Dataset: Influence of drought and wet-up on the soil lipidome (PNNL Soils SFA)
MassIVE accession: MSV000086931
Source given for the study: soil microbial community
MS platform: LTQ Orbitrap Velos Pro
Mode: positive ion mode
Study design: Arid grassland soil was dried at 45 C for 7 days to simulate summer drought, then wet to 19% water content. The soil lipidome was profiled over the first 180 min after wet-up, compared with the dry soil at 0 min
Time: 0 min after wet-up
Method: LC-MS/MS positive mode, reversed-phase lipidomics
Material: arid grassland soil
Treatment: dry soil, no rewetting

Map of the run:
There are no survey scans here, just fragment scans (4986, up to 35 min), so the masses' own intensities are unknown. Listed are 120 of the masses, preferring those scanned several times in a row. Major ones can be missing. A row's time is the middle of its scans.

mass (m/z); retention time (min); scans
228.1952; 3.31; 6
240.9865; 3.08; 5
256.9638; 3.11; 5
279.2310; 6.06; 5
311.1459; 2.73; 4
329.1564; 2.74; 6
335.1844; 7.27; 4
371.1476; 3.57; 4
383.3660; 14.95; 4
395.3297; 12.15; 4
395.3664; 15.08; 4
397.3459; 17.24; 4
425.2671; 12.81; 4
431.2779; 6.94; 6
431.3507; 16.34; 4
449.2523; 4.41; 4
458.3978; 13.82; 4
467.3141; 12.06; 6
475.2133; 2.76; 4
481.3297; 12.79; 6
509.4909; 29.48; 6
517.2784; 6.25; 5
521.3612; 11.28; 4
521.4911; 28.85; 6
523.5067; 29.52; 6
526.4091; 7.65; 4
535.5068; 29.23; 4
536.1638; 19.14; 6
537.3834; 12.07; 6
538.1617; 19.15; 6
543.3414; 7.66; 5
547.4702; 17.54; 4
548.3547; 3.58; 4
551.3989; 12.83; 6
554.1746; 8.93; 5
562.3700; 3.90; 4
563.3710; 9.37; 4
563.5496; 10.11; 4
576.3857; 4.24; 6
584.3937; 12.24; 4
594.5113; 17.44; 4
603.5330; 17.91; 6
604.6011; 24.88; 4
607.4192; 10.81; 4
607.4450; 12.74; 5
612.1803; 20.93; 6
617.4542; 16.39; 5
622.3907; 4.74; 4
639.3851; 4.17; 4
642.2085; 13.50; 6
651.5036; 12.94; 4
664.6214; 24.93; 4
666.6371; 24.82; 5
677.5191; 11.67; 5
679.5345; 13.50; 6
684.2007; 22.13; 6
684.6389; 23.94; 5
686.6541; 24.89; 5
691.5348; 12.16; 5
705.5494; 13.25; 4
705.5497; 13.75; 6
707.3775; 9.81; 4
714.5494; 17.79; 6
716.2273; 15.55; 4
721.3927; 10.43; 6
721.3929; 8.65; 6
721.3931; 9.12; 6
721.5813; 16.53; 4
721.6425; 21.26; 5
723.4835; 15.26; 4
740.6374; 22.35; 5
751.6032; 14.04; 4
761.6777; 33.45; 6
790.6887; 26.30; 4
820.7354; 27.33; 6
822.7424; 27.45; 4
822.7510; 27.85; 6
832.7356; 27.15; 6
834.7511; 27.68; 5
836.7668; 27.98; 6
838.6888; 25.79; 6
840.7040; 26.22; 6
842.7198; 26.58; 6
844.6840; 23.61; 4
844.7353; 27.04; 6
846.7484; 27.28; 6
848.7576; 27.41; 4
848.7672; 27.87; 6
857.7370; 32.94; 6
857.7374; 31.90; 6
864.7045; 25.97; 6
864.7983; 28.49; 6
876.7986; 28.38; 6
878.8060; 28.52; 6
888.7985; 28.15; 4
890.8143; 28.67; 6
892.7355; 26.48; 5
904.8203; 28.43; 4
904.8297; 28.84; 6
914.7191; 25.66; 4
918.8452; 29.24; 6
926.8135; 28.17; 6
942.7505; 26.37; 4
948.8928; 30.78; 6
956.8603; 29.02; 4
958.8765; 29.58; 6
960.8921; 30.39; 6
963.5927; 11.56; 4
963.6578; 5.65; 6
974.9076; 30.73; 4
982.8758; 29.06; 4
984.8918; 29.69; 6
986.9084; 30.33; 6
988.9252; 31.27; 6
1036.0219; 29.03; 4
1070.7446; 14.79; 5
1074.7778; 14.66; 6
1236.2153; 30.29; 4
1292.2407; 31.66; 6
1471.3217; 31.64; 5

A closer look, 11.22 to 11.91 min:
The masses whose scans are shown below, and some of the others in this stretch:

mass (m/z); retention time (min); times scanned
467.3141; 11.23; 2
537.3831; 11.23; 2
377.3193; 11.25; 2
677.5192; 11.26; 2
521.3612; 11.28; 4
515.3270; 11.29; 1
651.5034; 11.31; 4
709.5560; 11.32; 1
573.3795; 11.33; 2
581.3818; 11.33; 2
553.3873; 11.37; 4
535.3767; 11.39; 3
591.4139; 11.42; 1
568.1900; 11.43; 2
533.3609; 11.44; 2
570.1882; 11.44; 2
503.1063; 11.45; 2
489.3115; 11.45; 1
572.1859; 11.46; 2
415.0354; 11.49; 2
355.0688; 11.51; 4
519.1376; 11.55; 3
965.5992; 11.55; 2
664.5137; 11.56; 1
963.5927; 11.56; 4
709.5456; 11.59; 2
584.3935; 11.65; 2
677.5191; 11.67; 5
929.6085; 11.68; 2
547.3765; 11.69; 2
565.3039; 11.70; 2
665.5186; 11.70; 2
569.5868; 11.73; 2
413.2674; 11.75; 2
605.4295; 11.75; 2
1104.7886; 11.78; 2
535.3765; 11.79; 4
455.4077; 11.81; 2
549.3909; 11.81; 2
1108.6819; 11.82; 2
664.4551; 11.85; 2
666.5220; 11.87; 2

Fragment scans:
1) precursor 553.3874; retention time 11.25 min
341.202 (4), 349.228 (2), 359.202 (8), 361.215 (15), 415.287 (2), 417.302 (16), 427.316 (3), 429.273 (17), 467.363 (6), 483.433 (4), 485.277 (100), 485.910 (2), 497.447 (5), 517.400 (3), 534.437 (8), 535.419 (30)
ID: Ion formula C35H53O5+; adduct and structure open. This scan alone may not settle the call. Some main peaks are unassigned, so the spectrum may be mixed.

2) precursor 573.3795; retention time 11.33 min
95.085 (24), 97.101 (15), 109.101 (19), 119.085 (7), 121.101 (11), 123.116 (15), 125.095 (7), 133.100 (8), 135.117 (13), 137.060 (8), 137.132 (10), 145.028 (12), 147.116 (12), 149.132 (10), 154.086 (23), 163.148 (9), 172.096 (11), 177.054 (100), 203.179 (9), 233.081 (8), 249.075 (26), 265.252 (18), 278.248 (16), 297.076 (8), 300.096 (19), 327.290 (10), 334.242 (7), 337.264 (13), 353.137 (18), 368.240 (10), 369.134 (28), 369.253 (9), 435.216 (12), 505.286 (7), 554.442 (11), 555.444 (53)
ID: Fragments with one fitting formula: 163.148 C12H19+, 154.086 C8H12NO2+, 149.132 C11H17+, 147.116 C11H15+, 137.132 C10H17+, 135.117 C10H15+, 133.100 C10H13+, 123.116 C9H15+, 121.101 C9H13+, 119.085 C9H11+, 109.101 C8H13+, 97.101 C7H13+, 95.085 C7H11+. Formula: undetermined. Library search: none.

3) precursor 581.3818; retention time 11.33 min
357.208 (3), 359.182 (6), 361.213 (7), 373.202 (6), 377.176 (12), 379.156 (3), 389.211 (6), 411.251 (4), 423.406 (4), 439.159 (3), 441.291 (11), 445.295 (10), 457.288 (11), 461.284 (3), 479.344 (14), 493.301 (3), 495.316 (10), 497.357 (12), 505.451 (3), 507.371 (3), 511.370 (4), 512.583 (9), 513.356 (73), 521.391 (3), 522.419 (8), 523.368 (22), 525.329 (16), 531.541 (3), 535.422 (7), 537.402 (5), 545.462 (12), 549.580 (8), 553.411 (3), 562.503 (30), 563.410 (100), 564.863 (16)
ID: Best ion formula, uncertain: C36H53O6+. This scan alone may not settle the call. Some main peaks are unassigned, so the spectrum may be mixed.

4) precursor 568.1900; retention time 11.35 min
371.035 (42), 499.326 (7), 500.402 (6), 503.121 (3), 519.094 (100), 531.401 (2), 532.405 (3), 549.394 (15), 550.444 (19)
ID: Likely siloxane background ion. This scan alone may not settle the call.

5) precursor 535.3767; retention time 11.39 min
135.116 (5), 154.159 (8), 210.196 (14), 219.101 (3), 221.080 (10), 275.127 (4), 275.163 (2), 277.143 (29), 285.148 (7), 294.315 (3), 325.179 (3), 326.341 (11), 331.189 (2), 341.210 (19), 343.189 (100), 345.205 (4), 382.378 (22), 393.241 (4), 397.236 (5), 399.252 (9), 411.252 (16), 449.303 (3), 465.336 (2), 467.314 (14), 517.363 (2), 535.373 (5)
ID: Best ion formula, uncertain: C35H51O4+. Class: Prenol lipids.
Peak assignments:
- 535.373 precursor
- 467.314 C30H43O4+ (C5H8 lost)
- 411.252 C26H35O4+ (C9H16 lost)
- 399.252 C25H35O4+ (C10H16 lost)
- 397.236 C25H33O4+ (C10H18 lost)
- 393.241 C26H33O3+ (C9H18O lost)
- 343.189 C21H27O4+ (C14H24 lost)
- 341.210 C22H29O3+ (C13H22O lost)
- 285.148 C18H21O3+
- 277.143 C16H21O4+
- 275.127 C16H19O4+
- 221.080 C12H13O4+
- 135.116 C10H15+

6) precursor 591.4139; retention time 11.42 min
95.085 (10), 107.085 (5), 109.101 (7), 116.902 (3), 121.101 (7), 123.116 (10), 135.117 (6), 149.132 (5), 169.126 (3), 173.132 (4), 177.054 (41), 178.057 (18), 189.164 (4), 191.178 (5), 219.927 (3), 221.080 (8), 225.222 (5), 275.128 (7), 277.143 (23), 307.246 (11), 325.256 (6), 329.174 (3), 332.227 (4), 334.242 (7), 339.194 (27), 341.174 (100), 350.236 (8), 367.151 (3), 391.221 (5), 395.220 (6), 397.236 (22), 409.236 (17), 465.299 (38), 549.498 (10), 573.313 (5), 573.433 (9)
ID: Fragments with one fitting formula: 135.117 C10H15+, 123.116 C9H15+, 121.101 C9H13+, 109.101 C8H13+, 107.085 C8H11+, 95.085 C7H11+. Formula: undetermined. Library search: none.

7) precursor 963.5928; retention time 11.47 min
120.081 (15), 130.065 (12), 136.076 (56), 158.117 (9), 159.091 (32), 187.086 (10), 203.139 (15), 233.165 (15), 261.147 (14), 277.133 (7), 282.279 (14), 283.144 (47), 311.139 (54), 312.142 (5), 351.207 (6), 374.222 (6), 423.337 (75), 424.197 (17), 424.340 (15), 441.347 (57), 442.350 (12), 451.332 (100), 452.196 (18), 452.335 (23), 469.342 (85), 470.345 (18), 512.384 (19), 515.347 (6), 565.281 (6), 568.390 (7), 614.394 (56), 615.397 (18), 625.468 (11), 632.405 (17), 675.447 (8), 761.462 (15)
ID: Fragments with one fitting formula: 159.091 C10H11N2+, 158.117 C8H16NO2+, 136.076 C8H10NO+, 130.065 C9H8N+, 120.081 C8H10N+. Possible markers: 159.091 (tryptophan immonium), 136.076 (tyrosine immonium). Formula: undetermined. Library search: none.

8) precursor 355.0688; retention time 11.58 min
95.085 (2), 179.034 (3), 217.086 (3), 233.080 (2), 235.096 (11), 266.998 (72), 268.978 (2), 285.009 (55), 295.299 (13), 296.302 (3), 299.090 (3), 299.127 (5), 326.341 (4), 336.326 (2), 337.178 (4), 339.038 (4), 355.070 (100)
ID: Likely siloxane background ion.

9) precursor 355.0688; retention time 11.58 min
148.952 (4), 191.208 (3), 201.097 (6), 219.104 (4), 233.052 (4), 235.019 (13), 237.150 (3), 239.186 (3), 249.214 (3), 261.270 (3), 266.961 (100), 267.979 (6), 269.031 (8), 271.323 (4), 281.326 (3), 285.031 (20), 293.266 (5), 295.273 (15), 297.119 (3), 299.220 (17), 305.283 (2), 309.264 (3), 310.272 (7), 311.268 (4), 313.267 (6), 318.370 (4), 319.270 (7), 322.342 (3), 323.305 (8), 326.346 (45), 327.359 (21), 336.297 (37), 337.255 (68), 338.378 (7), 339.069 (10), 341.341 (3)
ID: Likely siloxane background ion. This scan alone may not settle the call.

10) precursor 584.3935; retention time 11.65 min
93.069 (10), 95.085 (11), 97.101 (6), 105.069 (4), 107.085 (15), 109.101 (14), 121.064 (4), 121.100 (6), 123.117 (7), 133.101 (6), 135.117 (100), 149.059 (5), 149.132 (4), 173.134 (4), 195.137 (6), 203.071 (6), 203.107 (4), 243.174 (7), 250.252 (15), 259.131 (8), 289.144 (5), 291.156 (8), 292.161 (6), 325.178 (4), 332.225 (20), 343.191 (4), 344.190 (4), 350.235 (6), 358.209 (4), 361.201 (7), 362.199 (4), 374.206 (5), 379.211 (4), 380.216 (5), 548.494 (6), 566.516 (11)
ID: Fragments with one fitting formula: 135.117 C10H15+, 133.101 C10H13+, 123.117 C9H15+, 121.100 C9H13+, 109.101 C8H13+, 107.085 C8H11+, 97.101 C7H13+, 95.085 C7H11+, 93.069 C7H9+. Formula: undetermined. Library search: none.

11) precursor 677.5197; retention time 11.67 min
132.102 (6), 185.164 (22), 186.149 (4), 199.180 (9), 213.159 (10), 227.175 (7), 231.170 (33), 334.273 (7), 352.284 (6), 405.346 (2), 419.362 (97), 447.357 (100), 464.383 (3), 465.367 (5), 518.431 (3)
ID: Fragments with one fitting formula: 132.102 C6H14NO2+. Candidate ion formulas, none certain: C36H74N2O7P+, score 0.23. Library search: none.

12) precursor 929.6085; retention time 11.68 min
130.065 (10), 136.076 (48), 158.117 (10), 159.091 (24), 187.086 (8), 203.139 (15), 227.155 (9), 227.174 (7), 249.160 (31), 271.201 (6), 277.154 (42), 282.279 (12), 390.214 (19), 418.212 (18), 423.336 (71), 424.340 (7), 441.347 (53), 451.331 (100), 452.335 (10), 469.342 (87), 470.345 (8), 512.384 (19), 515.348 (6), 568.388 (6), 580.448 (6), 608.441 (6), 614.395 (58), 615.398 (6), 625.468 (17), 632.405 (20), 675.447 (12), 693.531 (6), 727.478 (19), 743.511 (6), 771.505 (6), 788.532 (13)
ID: Fragments with one fitting formula: 159.091 C10H11N2+, 158.117 C8H16NO2+, 136.076 C8H10NO+, 130.065 C9H8N+. Possible markers: 159.091 (tryptophan immonium), 136.076 (tyrosine immonium). Formula: undetermined. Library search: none.

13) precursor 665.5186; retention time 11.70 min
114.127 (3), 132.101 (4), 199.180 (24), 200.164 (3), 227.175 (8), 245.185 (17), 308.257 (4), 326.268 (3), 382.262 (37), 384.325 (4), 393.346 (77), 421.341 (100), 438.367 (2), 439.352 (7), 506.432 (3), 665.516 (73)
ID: Ion C37H69N4O6+, likely [M+H]+ of C37H68N4O6; structure open. Class: Peptidomimetics.
Peak assignments:
- 665.516 precursor
- 439.352 C25H47N2O4+
- 421.341 C25H45N2O3+
- 393.346 C24H45N2O2+
- 308.257 C19H34NO2+
- 245.185 C12H25N2O3+
- 227.175 C12H23N2O2+
- 199.180 C11H23N2O+
- 132.101 C6H14NO2+

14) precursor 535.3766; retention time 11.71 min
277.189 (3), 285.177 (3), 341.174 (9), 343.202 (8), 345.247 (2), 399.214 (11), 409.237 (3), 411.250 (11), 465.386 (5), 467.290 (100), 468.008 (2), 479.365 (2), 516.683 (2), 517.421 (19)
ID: Best ion formula, uncertain: C35H51O4+. This scan alone may not settle the call. Some main peaks are unassigned, so the spectrum may be mixed.

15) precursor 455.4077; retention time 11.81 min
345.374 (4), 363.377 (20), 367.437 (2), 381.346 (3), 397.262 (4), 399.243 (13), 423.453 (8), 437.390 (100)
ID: Best ion formula, uncertain: C28H55O4+. This scan alone may not settle the call. Some main peaks are unassigned, so the spectrum may be mixed.

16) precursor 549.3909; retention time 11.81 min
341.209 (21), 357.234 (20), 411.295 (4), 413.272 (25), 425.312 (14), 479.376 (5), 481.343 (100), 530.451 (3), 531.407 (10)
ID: Best ion formula, uncertain: C36H53O4+. Class: Prenol lipids. This scan alone may not settle the call.
Peak assignments:
- 481.343 C35H45O+
- 341.209 C22H29O3+

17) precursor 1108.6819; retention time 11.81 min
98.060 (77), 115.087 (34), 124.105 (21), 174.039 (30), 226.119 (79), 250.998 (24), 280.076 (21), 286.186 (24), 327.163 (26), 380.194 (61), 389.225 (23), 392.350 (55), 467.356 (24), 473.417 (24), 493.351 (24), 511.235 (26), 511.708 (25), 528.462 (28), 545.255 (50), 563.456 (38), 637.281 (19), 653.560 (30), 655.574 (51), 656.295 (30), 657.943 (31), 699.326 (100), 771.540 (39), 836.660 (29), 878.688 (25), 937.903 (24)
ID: Fragments with one fitting formula: 115.087 C5H11N2O+, 98.060 C5H8NO+. Formula: undetermined. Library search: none.

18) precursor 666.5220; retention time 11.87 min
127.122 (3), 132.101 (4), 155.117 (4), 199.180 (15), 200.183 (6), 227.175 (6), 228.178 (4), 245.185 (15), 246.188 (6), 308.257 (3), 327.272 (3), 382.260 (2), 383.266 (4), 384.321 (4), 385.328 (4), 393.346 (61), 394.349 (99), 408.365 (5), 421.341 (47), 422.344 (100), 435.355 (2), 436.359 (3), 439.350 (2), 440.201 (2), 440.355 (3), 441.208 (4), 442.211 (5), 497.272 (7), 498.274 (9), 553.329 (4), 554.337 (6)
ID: Ion C37H69N4O6+, likely [M+H]+ of C37H68N4O6; structure open. What was isolated is the M+1 isotope of that ion.

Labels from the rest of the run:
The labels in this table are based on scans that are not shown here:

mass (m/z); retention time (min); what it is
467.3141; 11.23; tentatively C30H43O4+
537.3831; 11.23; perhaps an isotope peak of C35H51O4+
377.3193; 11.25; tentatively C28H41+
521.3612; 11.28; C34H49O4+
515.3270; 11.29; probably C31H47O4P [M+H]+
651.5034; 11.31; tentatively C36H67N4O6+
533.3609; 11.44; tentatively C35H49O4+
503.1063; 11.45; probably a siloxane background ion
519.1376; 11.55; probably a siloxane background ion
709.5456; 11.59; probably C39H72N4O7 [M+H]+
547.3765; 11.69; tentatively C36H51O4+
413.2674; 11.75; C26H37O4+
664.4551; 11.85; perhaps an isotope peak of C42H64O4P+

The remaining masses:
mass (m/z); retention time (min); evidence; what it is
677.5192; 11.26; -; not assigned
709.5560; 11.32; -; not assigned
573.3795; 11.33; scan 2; not assigned
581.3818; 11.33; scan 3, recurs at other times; tentatively C36H53O6+ (the spectrum may be mixed) (perhaps background, or a peak's tail)
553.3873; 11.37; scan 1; probably C35H53O5+ (the spectrum may be mixed)
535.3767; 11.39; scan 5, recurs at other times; tentatively C35H51O4+ (perhaps background, or a peak's tail)
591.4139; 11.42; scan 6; not assigned
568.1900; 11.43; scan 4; probably a siloxane background ion
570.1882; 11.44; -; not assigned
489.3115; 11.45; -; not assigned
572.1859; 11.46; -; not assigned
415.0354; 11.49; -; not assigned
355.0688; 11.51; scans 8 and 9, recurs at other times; probably a siloxane background ion (perhaps background, or a peak's tail)
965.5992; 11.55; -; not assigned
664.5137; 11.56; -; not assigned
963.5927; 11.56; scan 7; not assigned
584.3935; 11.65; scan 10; not assigned
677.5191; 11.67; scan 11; not assigned
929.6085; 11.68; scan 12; not assigned
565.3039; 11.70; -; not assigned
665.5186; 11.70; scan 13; probably C37H68N4O6 [M+H]+
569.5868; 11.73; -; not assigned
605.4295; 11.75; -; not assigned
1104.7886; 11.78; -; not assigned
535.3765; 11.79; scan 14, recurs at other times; tentatively C35H51O4+ (the spectrum may be mixed) (perhaps background, or a peak's tail)
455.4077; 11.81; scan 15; tentatively C28H55O4+ (the spectrum may be mixed)
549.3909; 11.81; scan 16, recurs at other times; tentatively C36H53O4+ (perhaps background, or a peak's tail)
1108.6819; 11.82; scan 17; not assigned
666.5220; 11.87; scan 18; perhaps an isotope peak of C37H69N4O6+